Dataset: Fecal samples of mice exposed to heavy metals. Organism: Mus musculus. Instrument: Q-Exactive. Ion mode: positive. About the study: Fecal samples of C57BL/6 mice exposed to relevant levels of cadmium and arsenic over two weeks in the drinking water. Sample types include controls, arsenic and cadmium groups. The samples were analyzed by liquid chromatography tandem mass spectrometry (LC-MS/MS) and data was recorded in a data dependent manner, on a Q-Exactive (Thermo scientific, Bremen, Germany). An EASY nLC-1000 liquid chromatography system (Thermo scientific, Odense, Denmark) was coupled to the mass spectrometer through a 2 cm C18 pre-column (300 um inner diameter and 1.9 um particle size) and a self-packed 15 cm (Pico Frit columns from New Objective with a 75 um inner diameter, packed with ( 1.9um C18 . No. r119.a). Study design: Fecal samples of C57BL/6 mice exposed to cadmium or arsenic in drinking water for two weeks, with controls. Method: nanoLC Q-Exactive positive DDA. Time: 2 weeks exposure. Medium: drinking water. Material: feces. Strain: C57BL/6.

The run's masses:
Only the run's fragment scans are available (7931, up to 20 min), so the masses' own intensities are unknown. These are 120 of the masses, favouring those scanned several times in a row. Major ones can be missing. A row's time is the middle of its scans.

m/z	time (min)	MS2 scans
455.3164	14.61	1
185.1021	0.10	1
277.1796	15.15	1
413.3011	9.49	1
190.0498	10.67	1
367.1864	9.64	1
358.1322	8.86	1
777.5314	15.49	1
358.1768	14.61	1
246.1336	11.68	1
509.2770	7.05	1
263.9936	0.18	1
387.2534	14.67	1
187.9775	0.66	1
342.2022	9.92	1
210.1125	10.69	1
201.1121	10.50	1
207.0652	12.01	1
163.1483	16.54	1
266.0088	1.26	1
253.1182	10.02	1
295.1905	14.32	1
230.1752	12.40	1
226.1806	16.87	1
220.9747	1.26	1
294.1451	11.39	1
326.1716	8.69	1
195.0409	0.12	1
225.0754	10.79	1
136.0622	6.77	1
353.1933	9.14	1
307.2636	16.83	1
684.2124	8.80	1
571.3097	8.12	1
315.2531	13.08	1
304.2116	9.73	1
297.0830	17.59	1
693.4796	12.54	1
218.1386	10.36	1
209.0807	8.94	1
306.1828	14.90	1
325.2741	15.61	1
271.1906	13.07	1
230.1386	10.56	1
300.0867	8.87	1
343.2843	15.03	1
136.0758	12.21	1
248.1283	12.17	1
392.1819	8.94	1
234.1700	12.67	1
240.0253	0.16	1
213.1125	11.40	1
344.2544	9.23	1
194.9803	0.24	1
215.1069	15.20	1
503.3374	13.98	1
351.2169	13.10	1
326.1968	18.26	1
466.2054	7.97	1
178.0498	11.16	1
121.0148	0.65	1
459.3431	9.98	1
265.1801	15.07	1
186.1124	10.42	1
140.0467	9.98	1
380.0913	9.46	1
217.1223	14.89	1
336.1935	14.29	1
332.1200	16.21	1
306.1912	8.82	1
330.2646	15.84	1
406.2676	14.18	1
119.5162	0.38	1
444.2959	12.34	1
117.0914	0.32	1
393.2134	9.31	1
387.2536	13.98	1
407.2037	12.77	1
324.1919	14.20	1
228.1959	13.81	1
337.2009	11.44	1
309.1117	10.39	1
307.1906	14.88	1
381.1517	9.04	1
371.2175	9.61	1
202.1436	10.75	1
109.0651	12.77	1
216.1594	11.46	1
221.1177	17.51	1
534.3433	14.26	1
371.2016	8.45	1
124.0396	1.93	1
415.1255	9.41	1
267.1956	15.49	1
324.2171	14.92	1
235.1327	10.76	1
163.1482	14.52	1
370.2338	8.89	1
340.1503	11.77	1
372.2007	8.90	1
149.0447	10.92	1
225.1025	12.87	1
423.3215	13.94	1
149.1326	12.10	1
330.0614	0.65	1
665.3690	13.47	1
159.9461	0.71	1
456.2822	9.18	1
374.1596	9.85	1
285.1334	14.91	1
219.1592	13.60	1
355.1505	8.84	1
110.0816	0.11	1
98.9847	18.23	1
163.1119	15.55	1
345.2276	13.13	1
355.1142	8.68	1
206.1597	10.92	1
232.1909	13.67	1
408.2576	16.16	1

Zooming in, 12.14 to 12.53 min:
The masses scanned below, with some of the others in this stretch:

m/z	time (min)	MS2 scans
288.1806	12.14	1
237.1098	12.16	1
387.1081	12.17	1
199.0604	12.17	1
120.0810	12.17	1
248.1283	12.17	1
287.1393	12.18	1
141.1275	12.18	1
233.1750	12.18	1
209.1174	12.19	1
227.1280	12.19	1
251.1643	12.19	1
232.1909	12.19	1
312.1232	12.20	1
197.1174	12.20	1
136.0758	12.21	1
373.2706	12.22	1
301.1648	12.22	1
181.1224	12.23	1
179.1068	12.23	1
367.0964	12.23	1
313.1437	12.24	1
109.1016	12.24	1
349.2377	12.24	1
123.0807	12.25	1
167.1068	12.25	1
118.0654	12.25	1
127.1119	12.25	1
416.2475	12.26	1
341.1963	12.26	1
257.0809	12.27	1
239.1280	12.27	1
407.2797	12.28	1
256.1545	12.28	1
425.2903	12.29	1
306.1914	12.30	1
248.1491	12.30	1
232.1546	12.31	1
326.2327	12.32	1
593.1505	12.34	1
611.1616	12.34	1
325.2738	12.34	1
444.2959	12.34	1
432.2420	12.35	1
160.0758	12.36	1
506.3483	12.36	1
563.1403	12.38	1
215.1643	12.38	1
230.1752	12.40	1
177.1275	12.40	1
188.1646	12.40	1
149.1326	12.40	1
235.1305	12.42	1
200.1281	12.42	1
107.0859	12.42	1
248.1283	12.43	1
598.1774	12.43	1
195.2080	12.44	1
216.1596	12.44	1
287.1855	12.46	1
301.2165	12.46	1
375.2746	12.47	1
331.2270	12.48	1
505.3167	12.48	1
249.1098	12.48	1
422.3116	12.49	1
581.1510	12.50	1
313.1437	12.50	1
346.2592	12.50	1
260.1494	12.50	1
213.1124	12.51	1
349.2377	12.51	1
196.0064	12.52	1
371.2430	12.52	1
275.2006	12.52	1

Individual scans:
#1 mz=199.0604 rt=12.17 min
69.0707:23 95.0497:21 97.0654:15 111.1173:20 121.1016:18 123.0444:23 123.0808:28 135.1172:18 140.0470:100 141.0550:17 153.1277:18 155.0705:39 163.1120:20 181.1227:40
C9H11O5+; most likely C9H10O5 as [M+H]+. No structure assigned. Likely class: Benzene and substituted derivatives.
Peak assignments:
- 69.0707: C5H9+
- 95.0497: C6H7O+
- 97.0654: C6H9O+
- 123.0444: C7H7O2+
- 140.0470: C7H8O3+•
- 141.0550: C7H9O3+
- 155.0705: C8H11O3+
Possible structures for C9H10O5 [M+H]+ (probability):
- 0.18 Syringic acid, COc1cc(C(=O)O)cc(OC)c1O
- 0.08 3-Hydroxy-4,5-dimethoxybenzoic acid, COc1cc(C(=O)O)cc(O)c1OC
- 0.74 none of these

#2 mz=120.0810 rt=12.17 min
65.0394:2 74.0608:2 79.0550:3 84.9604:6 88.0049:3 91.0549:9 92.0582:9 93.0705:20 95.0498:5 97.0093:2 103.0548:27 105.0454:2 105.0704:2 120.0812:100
Ion formula C8H10N+; adduct and structure open.
Peak assignments:
- 65.0394: C5H5+
- 79.0550: C6H7+
- 91.0549: C7H7+
- 93.0705: C7H9+
- 103.0548: C8H7+
- 120.0812: C8H10N+ (precursor)

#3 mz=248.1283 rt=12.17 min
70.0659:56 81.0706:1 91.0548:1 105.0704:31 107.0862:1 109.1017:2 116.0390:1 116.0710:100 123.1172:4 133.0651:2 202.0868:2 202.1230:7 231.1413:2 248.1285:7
[M+H]+ of C14H17NO3; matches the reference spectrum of C1CCC(C(=O)O)N1C(=O)CCc1ccccc1.
Peak assignments:
- 70.0659: C4H8N+ pyrrolinium (proline/pyrrolidine immonium)
- 91.0548: C7H7+ benzyl/tropylium
- 105.0704: C8H9+ from *CCc1ccccc1
- 116.0710: C5H10NO2+ from *N1CCCC1C(=O)O
- 133.0651: C9H9O+ from *C(=O)CCc1ccccc1
- 202.1230: C13H16NO+
- 248.1285: C14H18NO3+ (precursor)

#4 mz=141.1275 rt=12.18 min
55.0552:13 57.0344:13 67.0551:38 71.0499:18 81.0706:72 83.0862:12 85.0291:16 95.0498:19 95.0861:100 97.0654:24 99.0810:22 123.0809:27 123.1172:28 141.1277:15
C9H17O+; most likely C9H16O as [M+H]+. No structure assigned.
Peak assignments:
- 55.0552: C4H7+
- 57.0344: C3H5O+
- 67.0551: C5H7+
- 71.0499: C4H7O+
- 81.0706: C6H9+
- 83.0862: C6H11+
- 95.0861: C7H11+
- 97.0654: C6H9O+
- 99.0810: C6H11O+
- 123.1172: C9H15+
- 141.1277: C9H17O+ (precursor)

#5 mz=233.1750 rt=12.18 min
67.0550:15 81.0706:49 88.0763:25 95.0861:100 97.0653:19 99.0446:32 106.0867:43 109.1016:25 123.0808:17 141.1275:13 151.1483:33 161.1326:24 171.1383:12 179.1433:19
C12H25O4+; most likely C12H24O4 as [M+H]+. No structure assigned.
Peak assignments:
- 67.0550: C5H7+
- 81.0706: C6H9+
- 95.0861: C7H11+
- 97.0653: C6H9O+
- 99.0446: C5H7O2+
- 109.1016: C8H13+
- 123.0808: C8H11O+
- 141.1275: C9H17O+
- 151.1483: C11H19+
- 161.1326: C12H17+
- 171.1383: C10H19O2+
- 179.1433: C12H19O+

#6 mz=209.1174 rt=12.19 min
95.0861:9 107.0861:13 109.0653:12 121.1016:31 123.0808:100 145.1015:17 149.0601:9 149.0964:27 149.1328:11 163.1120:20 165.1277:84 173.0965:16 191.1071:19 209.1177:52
Ion formula C12H17O3+; adduct and structure open.
Peak assignments:
- 95.0861: C7H11+
- 107.0861: C8H11+
- 109.0653: C7H9O+
- 121.1016: C9H13+
- 123.0808: C8H11O+
- 145.1015: C11H13+
- 149.0601: C9H9O2+
- 149.0964: C10H13O+
- 163.1120: C11H15O+
- 165.1277: C11H17O+
- 173.0965: C12H13O+
- 191.1071: C12H15O2+
- 209.1177: C12H17O3+ (precursor)

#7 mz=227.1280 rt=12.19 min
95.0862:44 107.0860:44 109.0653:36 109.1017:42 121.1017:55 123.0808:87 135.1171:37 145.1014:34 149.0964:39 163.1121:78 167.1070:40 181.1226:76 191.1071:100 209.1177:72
Ion formula C12H19O4+; adduct and structure open.
Peak assignments:
- 95.0862: C7H11+
- 107.0860: C8H11+
- 109.0653: C7H9O+
- 109.1017: C8H13+
- 121.1017: C9H13+
- 123.0808: C8H11O+
- 135.1171: C10H15+
- 145.1014: C11H13+
- 149.0964: C10H13O+
- 163.1121: C11H15O+
- 167.1070: C10H15O2+
- 181.1226: C11H17O2+
- 191.1071: C12H15O2+
- 209.1177: C12H17O3+

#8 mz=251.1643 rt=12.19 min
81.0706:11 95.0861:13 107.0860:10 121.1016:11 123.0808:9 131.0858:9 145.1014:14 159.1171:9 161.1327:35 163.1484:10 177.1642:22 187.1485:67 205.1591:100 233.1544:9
Ion formula C15H23O3+; adduct and structure open.
Peak assignments:
- 81.0706: C6H9+
- 95.0861: C7H11+
- 107.0860: C8H11+
- 121.1016: C9H13+
- 123.0808: C8H11O+
- 131.0858: C10H11+
- 145.1014: C11H13+
- 159.1171: C12H15+
- 161.1327: C12H17+
- 163.1484: C12H19+
- 177.1642: C13H21+
- 187.1485: C14H19+
- 205.1591: C14H21O+
- 233.1544: C15H21O2+

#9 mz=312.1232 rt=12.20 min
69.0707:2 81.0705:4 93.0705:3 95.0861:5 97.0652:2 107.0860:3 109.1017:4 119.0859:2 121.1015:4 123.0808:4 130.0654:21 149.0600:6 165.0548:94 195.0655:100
Ion formula C18H18NO4+; adduct and structure open.
Peak assignments:
- 81.0705: C6H9+
- 95.0861: C7H11+
- 109.1017: C8H13+
- 121.1015: C9H13+
- 130.0654: C9H8N+
- 149.0600: C9H9O2+
- 165.0548: C9H9O3+
- 195.0655: C10H11O4+

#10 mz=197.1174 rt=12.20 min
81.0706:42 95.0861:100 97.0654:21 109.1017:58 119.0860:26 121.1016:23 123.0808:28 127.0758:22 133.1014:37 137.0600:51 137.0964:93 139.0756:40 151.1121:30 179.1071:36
Ion formula C11H17O3+; adduct and structure open.
Peak assignments:
- 81.0706: C6H9+
- 95.0861: C7H11+
- 97.0654: C6H9O+
- 109.1017: C8H13+
- 119.0860: C9H11+
- 121.1016: C9H13+
- 123.0808: C8H11O+
- 127.0758: C7H11O2+
- 133.1014: C10H13+
- 137.0600: C8H9O2+
- 137.0964: C9H13O+
- 139.0756: C8H11O2+
- 151.1121: C10H15O+
- 179.1071: C11H15O2+

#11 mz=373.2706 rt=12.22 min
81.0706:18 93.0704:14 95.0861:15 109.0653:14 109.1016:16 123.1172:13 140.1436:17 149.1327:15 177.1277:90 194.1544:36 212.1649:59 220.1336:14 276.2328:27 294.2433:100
Formula only (level 4): C19H36N2O5, [M+H]+.
Peak assignments:
- 81.0706: C6H9+
- 93.0704: C7H9+
- 95.0861: C7H11+
- 109.0653: C7H9O+
- 109.1016: C8H13+
- 123.1172: C9H15+
- 140.1436: C9H18N+
- 149.1327: C11H17+
- 177.1277: C12H17O+
- 194.1544: C12H20NO+
- 212.1649: C12H22NO2+
- 276.2328: C18H30NO+
- 294.2433: C18H32NO2+

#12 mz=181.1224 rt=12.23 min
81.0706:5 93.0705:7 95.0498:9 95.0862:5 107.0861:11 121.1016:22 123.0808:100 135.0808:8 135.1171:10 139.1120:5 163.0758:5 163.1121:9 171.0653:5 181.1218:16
Ion formula C11H17O2+; adduct and structure open.
Peak assignments:
- 81.0706: C6H9+
- 93.0705: C7H9+
- 95.0498: C6H7O+
- 95.0862: C7H11+
- 107.0861: C8H11+
- 121.1016: C9H13+
- 123.0808: C8H11O+
- 135.0808: C9H11O+
- 135.1171: C10H15+
- 139.1120: C9H15O+
- 163.1121: C11H15O+
- 181.1218: C11H17O2+ (precursor)

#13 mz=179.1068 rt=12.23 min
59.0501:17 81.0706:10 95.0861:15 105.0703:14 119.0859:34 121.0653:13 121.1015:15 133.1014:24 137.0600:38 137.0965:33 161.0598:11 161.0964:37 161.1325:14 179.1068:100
Ion formula C11H15O2+; adduct and structure open.
Peak assignments:
- 59.0501: C3H7O+
- 81.0706: C6H9+
- 95.0861: C7H11+
- 105.0703: C8H9+
- 119.0859: C9H11+
- 121.0653: C8H9O+
- 121.1015: C9H13+
- 133.1014: C10H13+
- 137.0600: C8H9O2+
- 137.0965: C9H13O+
- 161.0964: C11H13O+
- 179.1068: C11H15O2+ (precursor)

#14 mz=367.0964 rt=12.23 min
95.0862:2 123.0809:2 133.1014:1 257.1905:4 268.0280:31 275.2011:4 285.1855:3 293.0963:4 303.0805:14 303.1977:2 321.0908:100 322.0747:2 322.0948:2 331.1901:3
C16H19N2O6S+; most likely C16H18N2O6S as [M+H]+. No structure assigned. Likely class: Carboxylic acids and derivatives.
Peak assignments:
- 268.0280: C11H10NO5S+
- 303.0805: C15H15N2O3S+
- 321.0908: C15H17N2O4S+

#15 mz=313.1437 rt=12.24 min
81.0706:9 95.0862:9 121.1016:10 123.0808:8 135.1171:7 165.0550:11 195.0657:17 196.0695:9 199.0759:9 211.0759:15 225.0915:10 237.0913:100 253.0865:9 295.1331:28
Ion formula C19H21O4+; adduct and structure open.
Peak assignments:
- 81.0706: C6H9+
- 95.0862: C7H11+
- 121.1016: C9H13+
- 123.0808: C8H11O+
- 135.1171: C10H15+
- 165.0550: C9H9O3+
- 195.0657: C10H11O4+
- 199.0759: C13H11O2+
- 211.0759: C14H11O2+
- 225.0915: C15H13O2+
- 237.0913: C16H13O2+
- 253.0865: C16H13O3+
- 295.1331: C19H19O3+

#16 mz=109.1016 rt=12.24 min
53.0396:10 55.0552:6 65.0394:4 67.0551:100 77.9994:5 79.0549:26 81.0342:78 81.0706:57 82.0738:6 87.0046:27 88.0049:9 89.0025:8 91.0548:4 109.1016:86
Ion formula C8H13+; adduct and structure open.
Peak assignments:
- 53.0396: C4H5+
- 55.0552: C4H7+
- 65.0394: C5H5+
- 67.0551: C5H7+
- 79.0549: C6H7+
- 81.0706: C6H9+
- 109.1016: C8H13+ (precursor)

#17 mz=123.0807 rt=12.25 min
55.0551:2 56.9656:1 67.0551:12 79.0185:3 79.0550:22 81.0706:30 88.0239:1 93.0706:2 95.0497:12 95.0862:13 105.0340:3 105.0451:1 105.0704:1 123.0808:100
Ion formula C8H11O+; adduct and structure open.
Peak assignments:
- 55.0551: C4H7+
- 67.0551: C5H7+
- 79.0185: C5H3O+
- 79.0550: C6H7+
- 81.0706: C6H9+
- 93.0706: C7H9+
- 95.0497: C6H7O+
- 95.0862: C7H11+
- 105.0704: C8H9+
- 123.0808: C8H11O+ (precursor)

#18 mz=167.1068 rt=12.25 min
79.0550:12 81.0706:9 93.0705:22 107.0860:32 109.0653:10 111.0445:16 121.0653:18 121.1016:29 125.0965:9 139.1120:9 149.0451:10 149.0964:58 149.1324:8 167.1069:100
Ion formula C10H15O2+; adduct and structure open.
Peak assignments:
- 79.0550: C6H7+
- 81.0706: C6H9+
- 93.0705: C7H9+
- 107.0860: C8H11+
- 109.0653: C7H9O+
- 111.0445: C6H7O2+
- 121.0653: C8H9O+
- 121.1016: C9H13+
- 125.0965: C8H13O+
- 139.1120: C9H15O+
- 149.0964: C10H13O+
- 167.1069: C10H15O2+ (precursor)

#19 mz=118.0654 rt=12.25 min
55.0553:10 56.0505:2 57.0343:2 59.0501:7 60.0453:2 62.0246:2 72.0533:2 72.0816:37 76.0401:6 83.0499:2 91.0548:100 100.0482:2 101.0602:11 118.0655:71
Ion formula C8H8N+; adduct and structure open.
Peak assignments:
- 91.0548: C7H7+
- 118.0655: C8H8N+ (precursor)

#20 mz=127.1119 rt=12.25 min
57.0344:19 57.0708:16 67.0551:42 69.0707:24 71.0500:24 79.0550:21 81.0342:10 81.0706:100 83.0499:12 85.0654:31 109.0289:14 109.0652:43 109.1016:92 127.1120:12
C8H15O+; most likely C8H14O as [M+H]+. No structure assigned.
Peak assignments:
- 57.0344: C3H5O+
- 57.0708: C4H9+
- 67.0551: C5H7+
- 69.0707: C5H9+
- 71.0500: C4H7O+
- 79.0550: C6H7+
- 81.0706: C6H9+
- 83.0499: C5H7O+
- 85.0654: C5H9O+
- 109.1016: C8H13+
- 127.1120: C8H15O+ (precursor)

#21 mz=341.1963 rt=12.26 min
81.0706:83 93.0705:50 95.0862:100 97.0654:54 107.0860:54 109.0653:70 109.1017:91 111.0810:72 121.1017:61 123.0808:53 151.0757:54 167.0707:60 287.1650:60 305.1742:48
Ion formula C18H29O6+; adduct and structure open.
Peak assignments:
- 81.0706: C6H9+
- 93.0705: C7H9+
- 95.0862: C7H11+
- 97.0654: C6H9O+
- 107.0860: C8H11+
- 109.0653: C7H9O+
- 109.1017: C8H13+
- 111.0810: C7H11O+
- 121.1017: C9H13+
- 123.0808: C8H11O+
- 151.0757: C9H11O2+
- 167.0707: C9H11O3+
- 287.1650: C18H23O3+

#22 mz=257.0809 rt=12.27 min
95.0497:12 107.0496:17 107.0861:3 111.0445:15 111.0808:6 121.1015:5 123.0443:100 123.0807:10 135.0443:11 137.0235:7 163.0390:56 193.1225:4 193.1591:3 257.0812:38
Formula C15H12O4, ion [M+H]+. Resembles Dihydrodaidzein (O=C1c2ccc(O)cc2OCC1c1ccc(O)cc1) but not peak for peak; possibly an isomer.
Peak assignments:
- 95.0497: C6H7O+
- 107.0496: C7H7O+
- 123.0443: C7H7O2+
- 135.0443: C8H7O2+
- 137.0235: C7H5O3+
- 163.0390: C9H7O3+
- 257.0812: C15H13O4+ (precursor)

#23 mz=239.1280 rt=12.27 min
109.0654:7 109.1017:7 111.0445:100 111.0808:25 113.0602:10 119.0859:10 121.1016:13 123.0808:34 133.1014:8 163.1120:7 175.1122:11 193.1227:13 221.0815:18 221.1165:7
Ion formula C13H19O4+; adduct and structure open.
Peak assignments:
- 109.0654: C7H9O+
- 109.1017: C8H13+
- 111.0445: C6H7O2+
- 111.0808: C7H11O+
- 113.0602: C6H9O2+
- 119.0859: C9H11+
- 121.1016: C9H13+
- 123.0808: C8H11O+
- 133.1014: C10H13+
- 163.1120: C11H15O+
- 175.1122: C12H15O+
- 193.1227: C12H17O2+

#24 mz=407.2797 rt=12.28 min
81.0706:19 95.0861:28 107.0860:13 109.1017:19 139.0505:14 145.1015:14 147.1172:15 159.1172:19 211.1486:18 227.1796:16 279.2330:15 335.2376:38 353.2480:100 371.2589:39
C24H39O5+; most likely C24H38O5 as [M+H]+. No structure assigned.
Peak assignments:
- 81.0706: C6H9+
- 95.0861: C7H11+
- 107.0860: C8H11+
- 109.1017: C8H13+
- 145.1015: C11H13+
- 147.1172: C11H15+
- 159.1172: C12H15+
- 211.1486: C16H19+
- 227.1796: C17H23+
- 279.2330: C18H31O2+
- 335.2376: C24H31O+
- 353.2480: C24H33O2+
- 371.2589: C24H35O3+

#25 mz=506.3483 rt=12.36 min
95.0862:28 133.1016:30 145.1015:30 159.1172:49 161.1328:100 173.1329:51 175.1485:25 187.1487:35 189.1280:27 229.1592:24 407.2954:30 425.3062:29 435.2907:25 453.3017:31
Ion formula C29H48NO6+; adduct and structure open.
Peak assignments:
- 95.0862: C7H11+
- 133.1016: C10H13+
- 145.1015: C11H13+
- 159.1172: C12H15+
- 161.1328: C12H17+
- 173.1329: C13H17+
- 175.1485: C13H19+
- 187.1487: C14H19+
- 189.1280: C13H17O+
- 229.1592: C16H21O+
- 407.2954: C28H39O2+
- 425.3062: C28H41O3+
- 435.2907: C29H39O3+
- 453.3017: C29H41O4+

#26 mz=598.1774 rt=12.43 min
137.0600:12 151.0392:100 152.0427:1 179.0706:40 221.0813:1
Tentative composition C26H32NO15+.
Peak assignments:
- 137.0600: C8H9O2+
- 151.0392: C8H7O3+
- 179.0706: C10H11O3+

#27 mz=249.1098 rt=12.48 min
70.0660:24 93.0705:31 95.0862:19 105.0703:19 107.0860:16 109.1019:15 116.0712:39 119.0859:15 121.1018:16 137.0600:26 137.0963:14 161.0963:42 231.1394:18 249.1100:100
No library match. Formula: undetermined. By mass alone: 121.1018 C9H13+, 119.0859 C9H11+, 116.0712 C5H10NO2+, 109.1019 C8H13+, 107.0860 C8H11+, 105.0703 C8H9+, 95.0862 C7H11+, 93.0705 C7H9+, 70.0660 C4H8N+. Commonly read as 70.0660 (proline immonium), though other structures fit.

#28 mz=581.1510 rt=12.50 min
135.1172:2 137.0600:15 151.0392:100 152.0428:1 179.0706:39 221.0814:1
Tentative composition C26H29O15+. This ion alone may not settle the call.
Peak assignments:
- 137.0600: C8H9O2+
- 151.0392: C8H7O3+
- 179.0706: C10H11O3+

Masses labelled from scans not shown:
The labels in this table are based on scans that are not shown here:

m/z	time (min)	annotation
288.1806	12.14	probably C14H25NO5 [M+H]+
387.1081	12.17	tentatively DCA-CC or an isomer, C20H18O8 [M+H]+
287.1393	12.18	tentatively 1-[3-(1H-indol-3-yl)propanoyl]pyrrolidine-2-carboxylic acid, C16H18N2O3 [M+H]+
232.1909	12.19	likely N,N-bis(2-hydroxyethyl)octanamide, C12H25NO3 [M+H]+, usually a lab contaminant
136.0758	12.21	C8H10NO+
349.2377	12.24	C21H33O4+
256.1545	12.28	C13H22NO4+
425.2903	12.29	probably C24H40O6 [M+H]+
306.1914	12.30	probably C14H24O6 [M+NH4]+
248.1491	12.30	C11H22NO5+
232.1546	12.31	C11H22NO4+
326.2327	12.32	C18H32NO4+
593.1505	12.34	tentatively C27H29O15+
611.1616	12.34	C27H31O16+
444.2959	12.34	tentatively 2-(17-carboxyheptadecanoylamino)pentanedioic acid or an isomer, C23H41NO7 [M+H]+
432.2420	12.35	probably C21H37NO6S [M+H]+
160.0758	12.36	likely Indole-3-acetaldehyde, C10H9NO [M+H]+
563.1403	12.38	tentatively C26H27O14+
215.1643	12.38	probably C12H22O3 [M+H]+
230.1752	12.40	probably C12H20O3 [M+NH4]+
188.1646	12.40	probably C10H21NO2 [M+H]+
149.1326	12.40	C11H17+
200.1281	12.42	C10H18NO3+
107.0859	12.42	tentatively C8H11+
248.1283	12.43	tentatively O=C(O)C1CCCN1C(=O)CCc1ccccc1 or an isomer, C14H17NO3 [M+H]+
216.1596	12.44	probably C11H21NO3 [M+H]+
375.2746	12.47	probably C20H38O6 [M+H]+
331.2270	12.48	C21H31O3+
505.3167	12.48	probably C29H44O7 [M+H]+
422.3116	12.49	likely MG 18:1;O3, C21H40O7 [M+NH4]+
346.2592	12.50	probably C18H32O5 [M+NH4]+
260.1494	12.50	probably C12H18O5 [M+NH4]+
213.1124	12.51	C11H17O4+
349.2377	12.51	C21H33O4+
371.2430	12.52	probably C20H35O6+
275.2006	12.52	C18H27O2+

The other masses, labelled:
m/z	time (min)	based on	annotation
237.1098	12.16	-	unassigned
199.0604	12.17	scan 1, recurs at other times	probably C9H10O5 [M+H]+ (perhaps background, or a peak's tail)
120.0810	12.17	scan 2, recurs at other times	C8H10N+ (perhaps background, or a peak's tail)
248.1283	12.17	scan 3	putatively O=C(O)C1CCCN1C(=O)CCc1ccccc1, C14H17NO3 [M+H]+
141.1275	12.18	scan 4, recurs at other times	probably C9H16O [M+H]+ (perhaps background, or a peak's tail)
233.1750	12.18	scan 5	probably C12H24O4 [M+H]+
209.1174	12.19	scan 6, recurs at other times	C12H17O3+ (perhaps background, or a peak's tail)
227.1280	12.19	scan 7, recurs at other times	C12H19O4+ (perhaps background, or a peak's tail)
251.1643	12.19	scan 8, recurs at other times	C15H23O3+ (perhaps background, or a peak's tail)
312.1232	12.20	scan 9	C18H18NO4+
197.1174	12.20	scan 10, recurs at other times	C11H17O3+ (perhaps background, or a peak's tail)
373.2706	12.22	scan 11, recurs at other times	probably C19H36N2O5 [M+H]+ (perhaps background, or a peak's tail)
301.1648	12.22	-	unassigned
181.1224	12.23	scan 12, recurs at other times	C11H17O2+ (perhaps background, or a peak's tail)
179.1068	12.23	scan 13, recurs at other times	C11H15O2+ (perhaps background, or a peak's tail)
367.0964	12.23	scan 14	probably C16H18N2O6S [M+H]+
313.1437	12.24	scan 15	C19H21O4+
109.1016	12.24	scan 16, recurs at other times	C8H13+ (perhaps background, or a peak's tail)
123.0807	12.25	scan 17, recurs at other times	C8H11O+ (perhaps background, or a peak's tail)
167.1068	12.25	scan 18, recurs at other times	C10H15O2+ (perhaps background, or a peak's tail)
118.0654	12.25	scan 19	C8H8N+
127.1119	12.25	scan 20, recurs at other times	probably C8H14O [M+H]+ (perhaps background, or a peak's tail)
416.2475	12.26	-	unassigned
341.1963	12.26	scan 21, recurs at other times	C18H29O6+ (perhaps background, or a peak's tail)
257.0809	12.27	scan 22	tentatively Dihydrodaidzein or an isomer, C15H12O4 [M+H]+
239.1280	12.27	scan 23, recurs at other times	C13H19O4+ (perhaps background, or a peak's tail)
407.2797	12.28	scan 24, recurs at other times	probably C24H38O5 [M+H]+ (perhaps background, or a peak's tail)
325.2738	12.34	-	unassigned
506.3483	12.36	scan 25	C29H48NO6+
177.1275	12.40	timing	probably [M+H-2H2O]+ of the molecule that gives 230.1752 (C12H20O3)
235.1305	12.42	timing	probably [M+Na]+ of the molecule that gives 230.1752 (C12H20O3)
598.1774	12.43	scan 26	tentatively C26H32NO15+
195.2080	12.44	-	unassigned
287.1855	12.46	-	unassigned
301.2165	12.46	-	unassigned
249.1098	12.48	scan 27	unassigned
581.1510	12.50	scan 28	tentatively C26H29O15+
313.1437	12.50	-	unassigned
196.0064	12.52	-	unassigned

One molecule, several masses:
- At 12.40 min, 3 masses probably come from one molecule, C12H20O3: 230.1752 [M+NH4]+, 235.1305 [M+Na]+ and 177.1275 [M+H-2H2O]+.